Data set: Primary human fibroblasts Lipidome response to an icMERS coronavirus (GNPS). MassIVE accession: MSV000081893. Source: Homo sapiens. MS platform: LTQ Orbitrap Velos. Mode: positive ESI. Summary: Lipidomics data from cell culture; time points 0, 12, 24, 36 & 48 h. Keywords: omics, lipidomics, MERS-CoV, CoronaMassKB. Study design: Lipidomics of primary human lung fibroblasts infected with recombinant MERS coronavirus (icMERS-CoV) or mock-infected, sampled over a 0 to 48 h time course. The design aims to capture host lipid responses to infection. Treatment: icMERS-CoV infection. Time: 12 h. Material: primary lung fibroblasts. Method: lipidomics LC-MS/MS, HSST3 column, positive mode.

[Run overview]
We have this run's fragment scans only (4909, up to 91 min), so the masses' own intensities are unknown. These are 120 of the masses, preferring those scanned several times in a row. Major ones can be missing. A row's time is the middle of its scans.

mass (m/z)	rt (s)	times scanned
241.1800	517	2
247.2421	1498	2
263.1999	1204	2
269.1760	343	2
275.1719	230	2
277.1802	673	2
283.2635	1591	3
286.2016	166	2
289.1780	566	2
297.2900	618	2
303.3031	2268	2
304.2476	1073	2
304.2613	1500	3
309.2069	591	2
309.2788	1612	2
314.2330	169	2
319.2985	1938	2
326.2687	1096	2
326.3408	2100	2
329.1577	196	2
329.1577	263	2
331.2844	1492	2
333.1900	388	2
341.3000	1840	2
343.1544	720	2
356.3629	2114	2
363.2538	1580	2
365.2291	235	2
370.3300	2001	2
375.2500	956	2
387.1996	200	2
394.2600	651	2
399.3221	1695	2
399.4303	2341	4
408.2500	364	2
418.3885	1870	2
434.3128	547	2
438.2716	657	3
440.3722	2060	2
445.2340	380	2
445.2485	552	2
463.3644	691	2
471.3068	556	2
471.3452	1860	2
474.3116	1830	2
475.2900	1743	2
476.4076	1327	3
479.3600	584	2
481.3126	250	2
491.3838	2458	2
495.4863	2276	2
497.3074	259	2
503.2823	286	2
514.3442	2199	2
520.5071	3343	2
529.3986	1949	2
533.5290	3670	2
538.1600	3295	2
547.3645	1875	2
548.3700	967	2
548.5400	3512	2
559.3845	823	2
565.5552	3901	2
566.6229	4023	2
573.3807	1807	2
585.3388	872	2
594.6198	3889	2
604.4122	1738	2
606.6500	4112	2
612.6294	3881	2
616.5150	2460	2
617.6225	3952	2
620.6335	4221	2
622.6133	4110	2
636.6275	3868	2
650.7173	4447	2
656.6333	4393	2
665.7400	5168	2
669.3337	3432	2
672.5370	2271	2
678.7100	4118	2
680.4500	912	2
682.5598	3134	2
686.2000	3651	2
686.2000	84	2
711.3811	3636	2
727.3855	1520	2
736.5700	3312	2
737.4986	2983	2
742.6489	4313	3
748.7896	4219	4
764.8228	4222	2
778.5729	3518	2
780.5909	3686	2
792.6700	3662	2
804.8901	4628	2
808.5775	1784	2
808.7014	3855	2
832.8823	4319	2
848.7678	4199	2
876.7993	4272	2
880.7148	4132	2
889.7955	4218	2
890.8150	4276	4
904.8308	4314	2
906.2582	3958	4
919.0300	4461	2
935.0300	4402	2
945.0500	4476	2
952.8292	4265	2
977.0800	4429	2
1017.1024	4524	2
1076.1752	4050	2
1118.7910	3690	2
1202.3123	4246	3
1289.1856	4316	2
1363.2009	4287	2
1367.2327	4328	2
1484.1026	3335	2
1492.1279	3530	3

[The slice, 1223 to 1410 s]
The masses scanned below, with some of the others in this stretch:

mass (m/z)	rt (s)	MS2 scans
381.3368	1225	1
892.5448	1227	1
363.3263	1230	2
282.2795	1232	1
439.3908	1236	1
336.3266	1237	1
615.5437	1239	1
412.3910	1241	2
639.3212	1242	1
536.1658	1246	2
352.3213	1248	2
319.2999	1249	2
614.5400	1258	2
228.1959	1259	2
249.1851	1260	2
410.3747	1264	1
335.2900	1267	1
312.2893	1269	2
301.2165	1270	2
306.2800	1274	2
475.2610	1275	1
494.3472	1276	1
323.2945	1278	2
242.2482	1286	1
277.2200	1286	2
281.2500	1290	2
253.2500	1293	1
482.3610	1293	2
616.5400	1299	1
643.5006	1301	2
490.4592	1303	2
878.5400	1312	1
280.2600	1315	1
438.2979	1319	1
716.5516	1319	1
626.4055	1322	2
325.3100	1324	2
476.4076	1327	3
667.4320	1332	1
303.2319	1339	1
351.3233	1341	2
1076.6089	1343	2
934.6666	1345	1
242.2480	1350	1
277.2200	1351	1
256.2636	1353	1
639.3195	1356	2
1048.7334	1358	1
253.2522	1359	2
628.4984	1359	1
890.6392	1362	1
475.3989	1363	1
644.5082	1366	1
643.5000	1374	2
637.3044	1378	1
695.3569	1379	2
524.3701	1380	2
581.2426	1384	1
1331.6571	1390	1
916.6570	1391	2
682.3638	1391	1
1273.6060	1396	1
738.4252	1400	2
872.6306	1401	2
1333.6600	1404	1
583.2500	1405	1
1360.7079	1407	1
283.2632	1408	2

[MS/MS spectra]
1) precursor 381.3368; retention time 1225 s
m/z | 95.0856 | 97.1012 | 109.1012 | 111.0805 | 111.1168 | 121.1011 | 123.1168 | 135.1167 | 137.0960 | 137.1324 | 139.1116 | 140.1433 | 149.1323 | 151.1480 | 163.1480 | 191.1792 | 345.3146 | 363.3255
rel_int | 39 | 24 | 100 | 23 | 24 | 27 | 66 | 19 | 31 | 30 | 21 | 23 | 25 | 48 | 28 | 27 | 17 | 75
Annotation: C24H45O3+; most likely C24H44O3 as [M+H]+. No structure assigned. (p = 0.81).
Peak assignments:
m/z 95.0856 C7H11+
m/z 97.1012 C7H13+
m/z 109.1012 C8H13+
m/z 111.0805 C7H11O+
m/z 111.1168 C8H15+
m/z 121.1011 C9H13+
m/z 123.1168 C9H15+
m/z 135.1167 C10H15+
m/z 137.0960 C9H13O+
m/z 137.1324 C10H17+
m/z 139.1116 C9H15O+
m/z 149.1323 C11H17+
m/z 151.1480 C11H19+
m/z 163.1480 C12H19+
m/z 191.1792 C14H23+
m/z 345.3146 C24H41O+ (2 H2O lost)
m/z 363.3255 C24H43O2+ (H2O lost)

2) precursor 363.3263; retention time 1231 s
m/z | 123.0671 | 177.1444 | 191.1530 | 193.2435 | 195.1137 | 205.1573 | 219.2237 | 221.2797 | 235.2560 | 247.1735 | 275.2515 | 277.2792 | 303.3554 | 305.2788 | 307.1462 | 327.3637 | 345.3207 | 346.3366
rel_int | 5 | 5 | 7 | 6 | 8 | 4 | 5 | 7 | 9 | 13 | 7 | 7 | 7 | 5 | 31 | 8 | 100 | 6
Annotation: Best ion formula, uncertain: C24H43O2+. A better scan would help confirm this.

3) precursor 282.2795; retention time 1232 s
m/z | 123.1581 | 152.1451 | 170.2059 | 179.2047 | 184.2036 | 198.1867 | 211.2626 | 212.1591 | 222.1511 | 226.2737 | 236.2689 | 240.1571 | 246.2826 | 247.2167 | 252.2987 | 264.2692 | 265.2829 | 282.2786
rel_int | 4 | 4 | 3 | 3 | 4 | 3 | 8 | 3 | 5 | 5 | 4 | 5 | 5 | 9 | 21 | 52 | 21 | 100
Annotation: Best ion formula, uncertain: C18H36NO+.

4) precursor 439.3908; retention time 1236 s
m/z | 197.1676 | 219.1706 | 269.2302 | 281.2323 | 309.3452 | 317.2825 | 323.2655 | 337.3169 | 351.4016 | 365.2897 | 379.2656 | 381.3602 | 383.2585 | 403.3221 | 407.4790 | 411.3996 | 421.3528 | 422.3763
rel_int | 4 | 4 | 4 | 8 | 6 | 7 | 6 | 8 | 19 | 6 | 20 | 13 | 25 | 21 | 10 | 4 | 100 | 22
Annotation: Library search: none. Candidate ion formulas, none certain: C26H51N2O3+ 0.17.

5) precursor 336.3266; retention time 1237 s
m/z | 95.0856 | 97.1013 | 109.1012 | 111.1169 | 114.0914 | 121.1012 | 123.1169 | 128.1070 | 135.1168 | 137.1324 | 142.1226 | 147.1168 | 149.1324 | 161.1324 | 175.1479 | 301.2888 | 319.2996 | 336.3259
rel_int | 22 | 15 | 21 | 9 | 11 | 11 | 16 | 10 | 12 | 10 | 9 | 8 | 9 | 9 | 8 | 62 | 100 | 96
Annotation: Ion formula C22H42NO+; adduct and structure open. (p = 0.99).
Peak assignments:
m/z 95.0856 C7H11+
m/z 97.1013 C7H13+
m/z 109.1012 C8H13+
m/z 111.1169 C8H15+
m/z 114.0914 C6H12NO+
m/z 121.1012 C9H13+
m/z 123.1169 C9H15+
m/z 128.1070 C7H14NO+
m/z 135.1168 C10H15+
m/z 137.1324 C10H17+
m/z 142.1226 C8H16NO+
m/z 147.1168 C11H15+
m/z 149.1324 C11H17+
m/z 161.1324 C12H17+
m/z 175.1479 C13H19+
m/z 301.2888 C22H37+ (H2O + NH3 lost)
m/z 319.2996 C22H39O+ (NH3 lost)
m/z 336.3259 precursor

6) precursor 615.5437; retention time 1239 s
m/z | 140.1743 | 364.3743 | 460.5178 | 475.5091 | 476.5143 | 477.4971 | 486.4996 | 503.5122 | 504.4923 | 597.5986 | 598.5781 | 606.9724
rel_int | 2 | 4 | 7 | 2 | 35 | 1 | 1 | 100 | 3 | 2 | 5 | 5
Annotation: Likely inorganic or metal-containing ion. A better scan would help confirm this. (p = 0.78)

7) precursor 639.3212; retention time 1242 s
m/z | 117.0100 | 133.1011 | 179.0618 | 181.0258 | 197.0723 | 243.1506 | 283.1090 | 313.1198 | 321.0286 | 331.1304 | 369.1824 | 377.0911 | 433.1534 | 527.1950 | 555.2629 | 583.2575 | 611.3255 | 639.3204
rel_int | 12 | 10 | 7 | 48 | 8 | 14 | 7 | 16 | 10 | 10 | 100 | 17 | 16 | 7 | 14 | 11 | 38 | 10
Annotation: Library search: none. Formula: undetermined. Mass differences fit CO to 611.3255, C4H8 to 583.2575. Fragments with one fitting formula: 133.1011 C10H13+.

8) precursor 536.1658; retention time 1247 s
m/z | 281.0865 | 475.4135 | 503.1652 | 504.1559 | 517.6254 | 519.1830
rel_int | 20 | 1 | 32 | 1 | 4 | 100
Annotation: Likely siloxane background ion. A better scan would help confirm this. (p = 0.93)

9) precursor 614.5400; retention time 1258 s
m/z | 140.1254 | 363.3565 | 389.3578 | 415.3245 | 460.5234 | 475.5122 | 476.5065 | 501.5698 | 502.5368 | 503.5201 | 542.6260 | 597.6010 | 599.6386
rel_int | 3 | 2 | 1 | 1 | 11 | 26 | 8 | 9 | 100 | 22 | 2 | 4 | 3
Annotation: Likely inorganic or metal-containing ion. A better scan would help confirm this. (p = 0.70)

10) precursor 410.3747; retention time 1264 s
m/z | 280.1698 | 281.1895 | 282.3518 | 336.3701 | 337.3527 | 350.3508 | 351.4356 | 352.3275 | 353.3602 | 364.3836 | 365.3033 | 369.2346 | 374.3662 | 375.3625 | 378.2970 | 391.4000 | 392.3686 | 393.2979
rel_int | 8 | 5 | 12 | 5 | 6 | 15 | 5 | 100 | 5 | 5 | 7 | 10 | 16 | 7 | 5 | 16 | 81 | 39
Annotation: Best ion formula, uncertain: C24H48N3O2+. A better scan would help confirm this.

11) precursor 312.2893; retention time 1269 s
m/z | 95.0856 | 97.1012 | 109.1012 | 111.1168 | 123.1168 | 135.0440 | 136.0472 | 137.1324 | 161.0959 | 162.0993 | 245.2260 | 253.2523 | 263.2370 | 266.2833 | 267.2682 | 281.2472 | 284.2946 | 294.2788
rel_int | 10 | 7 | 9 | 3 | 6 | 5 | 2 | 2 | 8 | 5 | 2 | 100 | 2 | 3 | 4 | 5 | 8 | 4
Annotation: Ion formula C19H38NO2+; adduct and structure open. (p = 0.99).
Peak assignments:
m/z 95.0856 C7H11+
m/z 97.1012 C7H13+
m/z 109.1012 C8H13+
m/z 123.1168 C9H15+
m/z 253.2523 C17H33O+ (C2H5NO lost)
m/z 267.2682 C18H35O+ (CH3NO lost)
m/z 281.2472 C18H33O2+ (CH5N lost)
m/z 284.2946 C18H38NO+ (CO lost)
m/z 294.2788 C19H36NO+ (H2O lost)

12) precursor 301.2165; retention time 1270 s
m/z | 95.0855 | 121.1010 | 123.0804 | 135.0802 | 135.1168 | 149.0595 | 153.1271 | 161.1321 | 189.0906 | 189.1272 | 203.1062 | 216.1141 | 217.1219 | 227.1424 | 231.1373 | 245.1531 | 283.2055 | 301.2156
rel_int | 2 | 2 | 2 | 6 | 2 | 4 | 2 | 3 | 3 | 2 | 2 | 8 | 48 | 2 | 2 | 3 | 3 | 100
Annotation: C20H29O2+; most likely C20H28O2 as [M+H]+. No structure assigned. (p = 0.93).
Peak assignments:
m/z 95.0855 C7H11+
m/z 121.1010 C9H13+
m/z 123.0804 C8H11O+
m/z 135.0802 C9H11O+
m/z 135.1168 C10H15+
m/z 149.0595 C9H9O2+
m/z 153.1271 C10H17O+
m/z 161.1321 C12H17+
m/z 189.0906 C12H13O2+
m/z 189.1272 C13H17O+
m/z 203.1062 C13H15O2+ (C7H14 lost)
m/z 217.1219 C14H17O2+ (C6H12 lost)
m/z 227.1424 C16H19O+ (C4H10O lost)
m/z 231.1373 C15H19O2+ (C5H10 lost)
m/z 245.1531 C16H21O2+ (C4H8 lost)
m/z 283.2055 C20H27O+ (H2O lost)
m/z 301.2156 precursor

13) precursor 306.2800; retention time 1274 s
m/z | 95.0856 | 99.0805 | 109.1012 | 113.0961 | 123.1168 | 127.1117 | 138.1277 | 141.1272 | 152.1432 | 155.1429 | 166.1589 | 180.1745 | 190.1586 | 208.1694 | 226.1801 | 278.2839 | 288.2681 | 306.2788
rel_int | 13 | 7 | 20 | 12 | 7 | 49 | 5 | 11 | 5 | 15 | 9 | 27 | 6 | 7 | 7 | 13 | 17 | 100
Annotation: Ion formula C20H36NO+; adduct and structure open. (p = 0.98).
Peak assignments:
m/z 95.0856 C7H11+
m/z 99.0805 C6H11O+
m/z 109.1012 C8H13+
m/z 113.0961 C7H13O+
m/z 123.1168 C9H15+
m/z 127.1117 C8H15O+
m/z 138.1277 C9H16N+
m/z 141.1272 C9H17O+
m/z 152.1432 C10H18N+
m/z 155.1429 C10H19O+
m/z 166.1589 C11H20N+
m/z 180.1745 C12H22N+
m/z 190.1586 C13H20N+
m/z 208.1694 C13H22NO+ (C7H14 lost)
m/z 278.2839 C19H36N+ (CO lost)
m/z 288.2681 C20H34N+ (H2O lost)
m/z 306.2788 precursor

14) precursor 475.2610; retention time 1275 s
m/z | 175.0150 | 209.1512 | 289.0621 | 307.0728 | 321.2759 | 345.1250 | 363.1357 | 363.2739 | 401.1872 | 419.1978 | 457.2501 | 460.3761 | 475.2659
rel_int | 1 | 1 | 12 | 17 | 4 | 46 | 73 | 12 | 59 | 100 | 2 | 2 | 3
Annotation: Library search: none. Candidate ion formulas, none certain: C26H39N2O4S+ 0.28. Mass differences fit C4H8 to 419.1978.

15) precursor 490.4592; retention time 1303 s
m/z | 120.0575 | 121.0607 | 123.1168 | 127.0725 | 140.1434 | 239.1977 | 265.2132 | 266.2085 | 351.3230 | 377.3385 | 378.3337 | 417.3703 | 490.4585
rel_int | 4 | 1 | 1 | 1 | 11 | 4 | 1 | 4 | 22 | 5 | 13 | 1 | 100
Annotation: C28H56N7+; most likely C28H55N7 as [M+H]+. No structure assigned. (p = 0.97).
Peak assignments:
m/z 140.1434 C9H18N+
m/z 239.1977 C11H23N6+
m/z 265.2132 C13H25N6+
m/z 266.2085 C12H24N7+
m/z 351.3230 C19H39N6+
m/z 377.3385 C21H41N6+
m/z 378.3337 C20H40N7+
m/z 490.4585 precursor

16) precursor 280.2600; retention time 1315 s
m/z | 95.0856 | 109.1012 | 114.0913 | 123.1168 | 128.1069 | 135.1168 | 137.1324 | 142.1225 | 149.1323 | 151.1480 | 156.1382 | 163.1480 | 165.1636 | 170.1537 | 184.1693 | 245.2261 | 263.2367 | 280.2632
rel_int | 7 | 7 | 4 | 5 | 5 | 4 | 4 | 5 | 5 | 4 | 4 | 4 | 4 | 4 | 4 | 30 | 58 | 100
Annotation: Ion formula C18H34NO+; adduct and structure open. (p = 1.00). Likely class: Fatty Acyls.
Peak assignments:
m/z 95.0856 C7H11+
m/z 109.1012 C8H13+
m/z 114.0913 C6H12NO+
m/z 123.1168 C9H15+
m/z 128.1069 C7H14NO+
m/z 135.1168 C10H15+
m/z 137.1324 C10H17+
m/z 142.1225 C8H16NO+
m/z 149.1323 C11H17+
m/z 151.1480 C11H19+
m/z 156.1382 C9H18NO+
m/z 163.1480 C12H19+
m/z 165.1636 C12H21+
m/z 170.1537 C10H20NO+
m/z 184.1693 C11H22NO+ (C7H12 lost)
m/z 245.2261 C18H29+ (H2O + NH3 lost)
m/z 263.2367 C18H31O+ (NH3 lost)
m/z 280.2632 precursor

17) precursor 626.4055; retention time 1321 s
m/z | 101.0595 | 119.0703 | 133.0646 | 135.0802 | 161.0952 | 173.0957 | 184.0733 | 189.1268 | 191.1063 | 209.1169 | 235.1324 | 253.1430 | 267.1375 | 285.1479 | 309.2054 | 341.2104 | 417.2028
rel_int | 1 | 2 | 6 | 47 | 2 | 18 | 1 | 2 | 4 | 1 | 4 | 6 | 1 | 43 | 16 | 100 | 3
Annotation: C37H56NO7+; most likely C37H52O7 as [M+NH4]+. No structure assigned. (p = 0.95).
Peak assignments:
m/z 133.0646 C9H9O+
m/z 135.0802 C9H11O+
m/z 173.0957 C12H13O+
m/z 191.1063 C12H15O2+
m/z 253.1430 C14H21O4+
m/z 285.1479 C18H21O3+
m/z 309.2054 C18H29O4+
m/z 341.2104 C22H29O3+

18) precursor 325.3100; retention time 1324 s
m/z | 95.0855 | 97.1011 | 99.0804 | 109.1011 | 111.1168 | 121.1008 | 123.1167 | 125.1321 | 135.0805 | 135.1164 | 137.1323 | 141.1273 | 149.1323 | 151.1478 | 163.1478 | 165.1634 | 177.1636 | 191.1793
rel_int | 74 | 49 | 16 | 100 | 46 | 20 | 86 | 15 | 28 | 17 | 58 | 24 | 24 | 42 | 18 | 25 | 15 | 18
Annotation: C21H41O2+; most likely C21H40O2 as [M+H]+. No structure assigned. (p = 0.90).
Peak assignments:
m/z 95.0855 C7H11+
m/z 97.1011 C7H13+
m/z 99.0804 C6H11O+
m/z 109.1011 C8H13+
m/z 111.1168 C8H15+
m/z 121.1008 C9H13+
m/z 123.1167 C9H15+
m/z 125.1321 C9H17+
m/z 135.1164 C10H15+
m/z 137.1323 C10H17+
m/z 141.1273 C9H17O+
m/z 149.1323 C11H17+
m/z 151.1478 C11H19+
m/z 163.1478 C12H19+
m/z 165.1634 C12H21+
m/z 177.1636 C13H21+

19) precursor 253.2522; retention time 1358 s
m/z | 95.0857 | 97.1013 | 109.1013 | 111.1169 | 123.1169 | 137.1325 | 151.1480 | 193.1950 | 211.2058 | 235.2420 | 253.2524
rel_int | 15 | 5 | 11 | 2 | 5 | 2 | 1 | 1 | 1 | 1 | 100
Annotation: Ion formula C17H33O+; adduct and structure open. (p = 1.00).
Structure candidates for C17H34O2 [M+H-H2O]+, most likely first:
1-hydroxyheptadecan-4-one, CCCCCCCCCCCCCC(=O)CCCO 0.11
2-hydroxyheptadecan-4-one, CCCCCCCCCCCCCC(=O)CC(C)O 0.09
4-hydroxyheptadecan-6-one, CCCCCCCCCCCC(=O)CC(O)CCC 0.09
FA 17:0, CCCCCCCCCCCCCCCCC(=O)O 0.05
something else 0.66
Peak assignments:
m/z 95.0857 C7H11+
m/z 97.1013 C7H13+
m/z 109.1013 C8H13+
m/z 111.1169 C8H15+
m/z 123.1169 C9H15+
m/z 137.1325 C10H17+
m/z 151.1480 C11H19+
m/z 211.2058 C14H27O+ (C3H6 lost)
m/z 235.2420 C17H31+ (H2O lost)
m/z 253.2524 precursor

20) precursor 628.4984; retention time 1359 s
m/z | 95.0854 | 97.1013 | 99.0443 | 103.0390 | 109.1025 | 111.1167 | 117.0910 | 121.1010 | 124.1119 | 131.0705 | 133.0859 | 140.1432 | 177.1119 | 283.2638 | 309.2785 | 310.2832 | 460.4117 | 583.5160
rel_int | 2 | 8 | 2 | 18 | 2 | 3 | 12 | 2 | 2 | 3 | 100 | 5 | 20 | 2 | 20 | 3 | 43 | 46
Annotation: C32H70NO10+; most likely C32H66O10 as [M+NH4]+. No structure assigned. (p = 0.96).
Peak assignments:
m/z 97.1013 C7H13+
m/z 103.0390 C4H7O3+
m/z 117.0910 C6H13O2+
m/z 133.0859 C6H13O3+
m/z 177.1119 C8H17O4+
m/z 309.2785 C20H37O2+

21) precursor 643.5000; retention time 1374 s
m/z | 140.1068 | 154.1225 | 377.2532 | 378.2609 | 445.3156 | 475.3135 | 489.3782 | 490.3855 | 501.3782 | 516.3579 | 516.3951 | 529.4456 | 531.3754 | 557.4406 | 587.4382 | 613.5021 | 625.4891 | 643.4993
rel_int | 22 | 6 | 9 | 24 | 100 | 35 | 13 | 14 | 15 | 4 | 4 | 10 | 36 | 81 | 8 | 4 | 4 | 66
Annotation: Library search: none. Candidate ion formulas, none certain: C39H67N2O5+ 0.22.

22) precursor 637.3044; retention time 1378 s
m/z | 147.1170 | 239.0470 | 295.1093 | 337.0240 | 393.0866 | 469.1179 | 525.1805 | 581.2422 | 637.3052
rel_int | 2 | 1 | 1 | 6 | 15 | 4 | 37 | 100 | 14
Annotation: Best ion formula, uncertain: C33H51O8P2+. Another ion of the same compound would help confirm this. (p = 0.64).
Peak assignments:
m/z 393.0866 C15H23O8P2+
m/z 469.1179 C21H27O8P2+
m/z 525.1805 C25H35O8P2+
m/z 581.2422 C29H43O8P2+ (C4H8 lost)
m/z 637.3052 precursor

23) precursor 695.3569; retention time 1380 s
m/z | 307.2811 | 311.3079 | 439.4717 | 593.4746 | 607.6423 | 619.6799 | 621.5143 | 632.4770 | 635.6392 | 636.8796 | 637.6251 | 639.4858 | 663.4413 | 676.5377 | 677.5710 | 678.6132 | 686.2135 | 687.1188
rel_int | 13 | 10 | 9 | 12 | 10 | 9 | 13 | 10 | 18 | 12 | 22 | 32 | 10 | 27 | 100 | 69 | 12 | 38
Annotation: Best ion formula, uncertain: C35H57N2O8P2+. Another ion of the same compound would help confirm this. Some main peaks are unassigned, so the spectrum may be mixed.

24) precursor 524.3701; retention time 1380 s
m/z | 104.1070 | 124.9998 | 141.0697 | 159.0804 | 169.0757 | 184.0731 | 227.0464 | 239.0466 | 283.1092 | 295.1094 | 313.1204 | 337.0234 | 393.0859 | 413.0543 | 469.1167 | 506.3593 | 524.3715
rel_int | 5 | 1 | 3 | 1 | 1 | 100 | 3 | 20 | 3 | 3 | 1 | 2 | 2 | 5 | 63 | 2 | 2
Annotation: lysophosphatidylcholine; LPC 18:0; C26H54NO7P; [M+H]+. Branching and the place of the chain on the backbone are not determined.
Peak assignments:
m/z 104.1070 C5H14NO+
m/z 184.0731 C5H15NO4P+
m/z 524.3715 precursor

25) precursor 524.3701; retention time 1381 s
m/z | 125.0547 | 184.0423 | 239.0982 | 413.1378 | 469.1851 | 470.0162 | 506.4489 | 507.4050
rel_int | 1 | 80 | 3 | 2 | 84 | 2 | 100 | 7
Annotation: Ion formula C26H55NO7P+; adduct and structure open. A better scan would help confirm this. Some main peaks are unassigned, so the spectrum may be mixed.

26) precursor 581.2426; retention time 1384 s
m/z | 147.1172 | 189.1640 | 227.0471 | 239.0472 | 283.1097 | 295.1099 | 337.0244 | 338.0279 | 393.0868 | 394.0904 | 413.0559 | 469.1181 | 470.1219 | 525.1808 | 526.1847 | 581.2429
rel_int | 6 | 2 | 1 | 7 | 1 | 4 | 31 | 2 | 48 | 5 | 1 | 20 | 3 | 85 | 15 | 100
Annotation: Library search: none. Formula: undetermined. Mass differences fit C4H8 to 525.1808. Fragments with one fitting formula: 147.1172 C11H15+.

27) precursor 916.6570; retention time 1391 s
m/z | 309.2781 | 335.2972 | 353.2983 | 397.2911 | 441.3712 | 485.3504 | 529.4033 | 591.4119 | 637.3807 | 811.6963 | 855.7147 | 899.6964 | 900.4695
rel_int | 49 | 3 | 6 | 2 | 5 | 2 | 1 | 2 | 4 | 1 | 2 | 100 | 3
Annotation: Best ion formula, uncertain: C46H94NO16+. A better scan would help confirm this. Some main peaks are unassigned, so the spectrum may be mixed.

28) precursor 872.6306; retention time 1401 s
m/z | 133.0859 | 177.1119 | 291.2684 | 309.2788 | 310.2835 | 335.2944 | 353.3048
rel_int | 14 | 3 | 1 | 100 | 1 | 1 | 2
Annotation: C44H90NO15+; most likely C44H86O15 as [M+NH4]+. No structure assigned. (p = 0.90).
Structure candidates for C44H86O15 [M+NH4]+, most likely first:
CCCCCCCCC=CCCCCCCCC(=O)OCCOCCOCCOCCOCCOCCOCCOCCOCCOCCOCCOCCOCCO (in silico) 0.20
something else 0.80
Peak assignments:
m/z 133.0859 C6H13O3+
m/z 309.2788 C20H37O2+

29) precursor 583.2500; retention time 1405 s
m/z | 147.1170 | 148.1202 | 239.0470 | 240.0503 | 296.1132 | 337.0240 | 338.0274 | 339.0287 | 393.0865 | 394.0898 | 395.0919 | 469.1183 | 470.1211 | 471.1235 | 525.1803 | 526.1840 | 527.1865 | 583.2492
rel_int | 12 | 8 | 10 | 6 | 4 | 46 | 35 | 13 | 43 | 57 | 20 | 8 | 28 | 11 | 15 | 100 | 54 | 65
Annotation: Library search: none. Formula: undetermined. Mass differences fit C4H8 to 527.1865. Fragments with one fitting formula: 147.1170 C11H15+.

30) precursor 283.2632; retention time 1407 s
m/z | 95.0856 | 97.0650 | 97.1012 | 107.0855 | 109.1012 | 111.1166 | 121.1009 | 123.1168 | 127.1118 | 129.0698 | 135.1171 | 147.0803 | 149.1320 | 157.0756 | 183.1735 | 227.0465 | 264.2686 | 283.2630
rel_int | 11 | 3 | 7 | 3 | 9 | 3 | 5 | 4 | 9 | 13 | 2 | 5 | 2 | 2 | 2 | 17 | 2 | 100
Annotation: C18H35O2+; most likely C18H34O2 as [M+H]+. No structure assigned. (p = 0.72).
Peak assignments:
m/z 95.0856 C7H11+
m/z 97.0650 C6H9O+
m/z 97.1012 C7H13+
m/z 107.0855 C8H11+
m/z 109.1012 C8H13+
m/z 111.1166 C8H15+
m/z 121.1009 C9H13+
m/z 123.1168 C9H15+
m/z 127.1118 C8H15O+
m/z 135.1171 C10H15+
m/z 149.1320 C11H17+
m/z 183.1735 C12H23O+
m/z 283.2630 precursor

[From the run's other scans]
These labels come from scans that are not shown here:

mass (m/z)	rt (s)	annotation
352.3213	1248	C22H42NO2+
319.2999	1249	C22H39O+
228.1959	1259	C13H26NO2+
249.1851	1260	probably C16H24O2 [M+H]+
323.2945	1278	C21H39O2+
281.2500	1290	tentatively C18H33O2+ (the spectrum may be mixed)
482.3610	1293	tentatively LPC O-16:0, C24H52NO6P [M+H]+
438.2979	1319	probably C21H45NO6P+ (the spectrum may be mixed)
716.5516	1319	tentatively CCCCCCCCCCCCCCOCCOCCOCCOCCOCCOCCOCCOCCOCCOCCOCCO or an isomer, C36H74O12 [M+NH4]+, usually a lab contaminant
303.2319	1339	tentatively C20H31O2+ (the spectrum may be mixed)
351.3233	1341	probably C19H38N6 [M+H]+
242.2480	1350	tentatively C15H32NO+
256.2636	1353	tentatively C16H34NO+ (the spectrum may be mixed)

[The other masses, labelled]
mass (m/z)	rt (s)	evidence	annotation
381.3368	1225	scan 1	probably C24H44O3 [M+H]+
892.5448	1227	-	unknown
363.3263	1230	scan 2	tentatively C24H43O2+
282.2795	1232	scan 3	tentatively C18H36NO+
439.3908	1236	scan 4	unknown
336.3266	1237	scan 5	C22H42NO+
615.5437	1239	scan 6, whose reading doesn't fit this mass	unknown
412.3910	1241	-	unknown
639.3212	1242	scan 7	unknown
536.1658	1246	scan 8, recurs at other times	probably a siloxane background ion (perhaps background, or a peak's tail)
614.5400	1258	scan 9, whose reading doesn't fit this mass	unknown
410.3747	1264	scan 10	tentatively C24H48N3O2+
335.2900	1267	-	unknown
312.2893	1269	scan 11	C19H38NO2+
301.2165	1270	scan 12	probably C20H28O2 [M+H]+
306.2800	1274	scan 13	C20H36NO+
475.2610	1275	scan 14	unknown
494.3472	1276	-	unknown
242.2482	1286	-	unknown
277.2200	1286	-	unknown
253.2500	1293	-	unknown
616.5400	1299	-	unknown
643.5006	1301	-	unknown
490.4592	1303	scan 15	probably C28H55N7 [M+H]+
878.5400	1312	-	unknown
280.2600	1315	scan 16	C18H34NO+
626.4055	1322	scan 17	probably C37H52O7 [M+NH4]+
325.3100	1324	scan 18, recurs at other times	probably C21H40O2 [M+H]+ (perhaps background, or a peak's tail)
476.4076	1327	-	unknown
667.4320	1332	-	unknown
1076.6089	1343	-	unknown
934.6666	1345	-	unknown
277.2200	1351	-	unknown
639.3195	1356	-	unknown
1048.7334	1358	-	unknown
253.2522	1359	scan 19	C17H33O+
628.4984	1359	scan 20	probably C32H66O10 [M+NH4]+
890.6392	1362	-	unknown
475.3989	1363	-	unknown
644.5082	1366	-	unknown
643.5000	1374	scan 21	unknown
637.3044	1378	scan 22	tentatively C33H51O8P2+
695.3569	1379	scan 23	tentatively C35H57N2O8P2+ (the spectrum may be mixed)
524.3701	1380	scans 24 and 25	LPC 18:0, C26H54NO7P [M+H]+
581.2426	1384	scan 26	unknown
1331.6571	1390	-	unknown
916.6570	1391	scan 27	tentatively C46H94NO16+ (the spectrum may be mixed)
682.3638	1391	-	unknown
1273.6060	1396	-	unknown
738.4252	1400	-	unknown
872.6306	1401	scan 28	probably C44H86O15 [M+NH4]+
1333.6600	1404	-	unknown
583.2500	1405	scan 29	unknown
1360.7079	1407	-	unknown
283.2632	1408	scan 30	probably C18H34O2 [M+H]+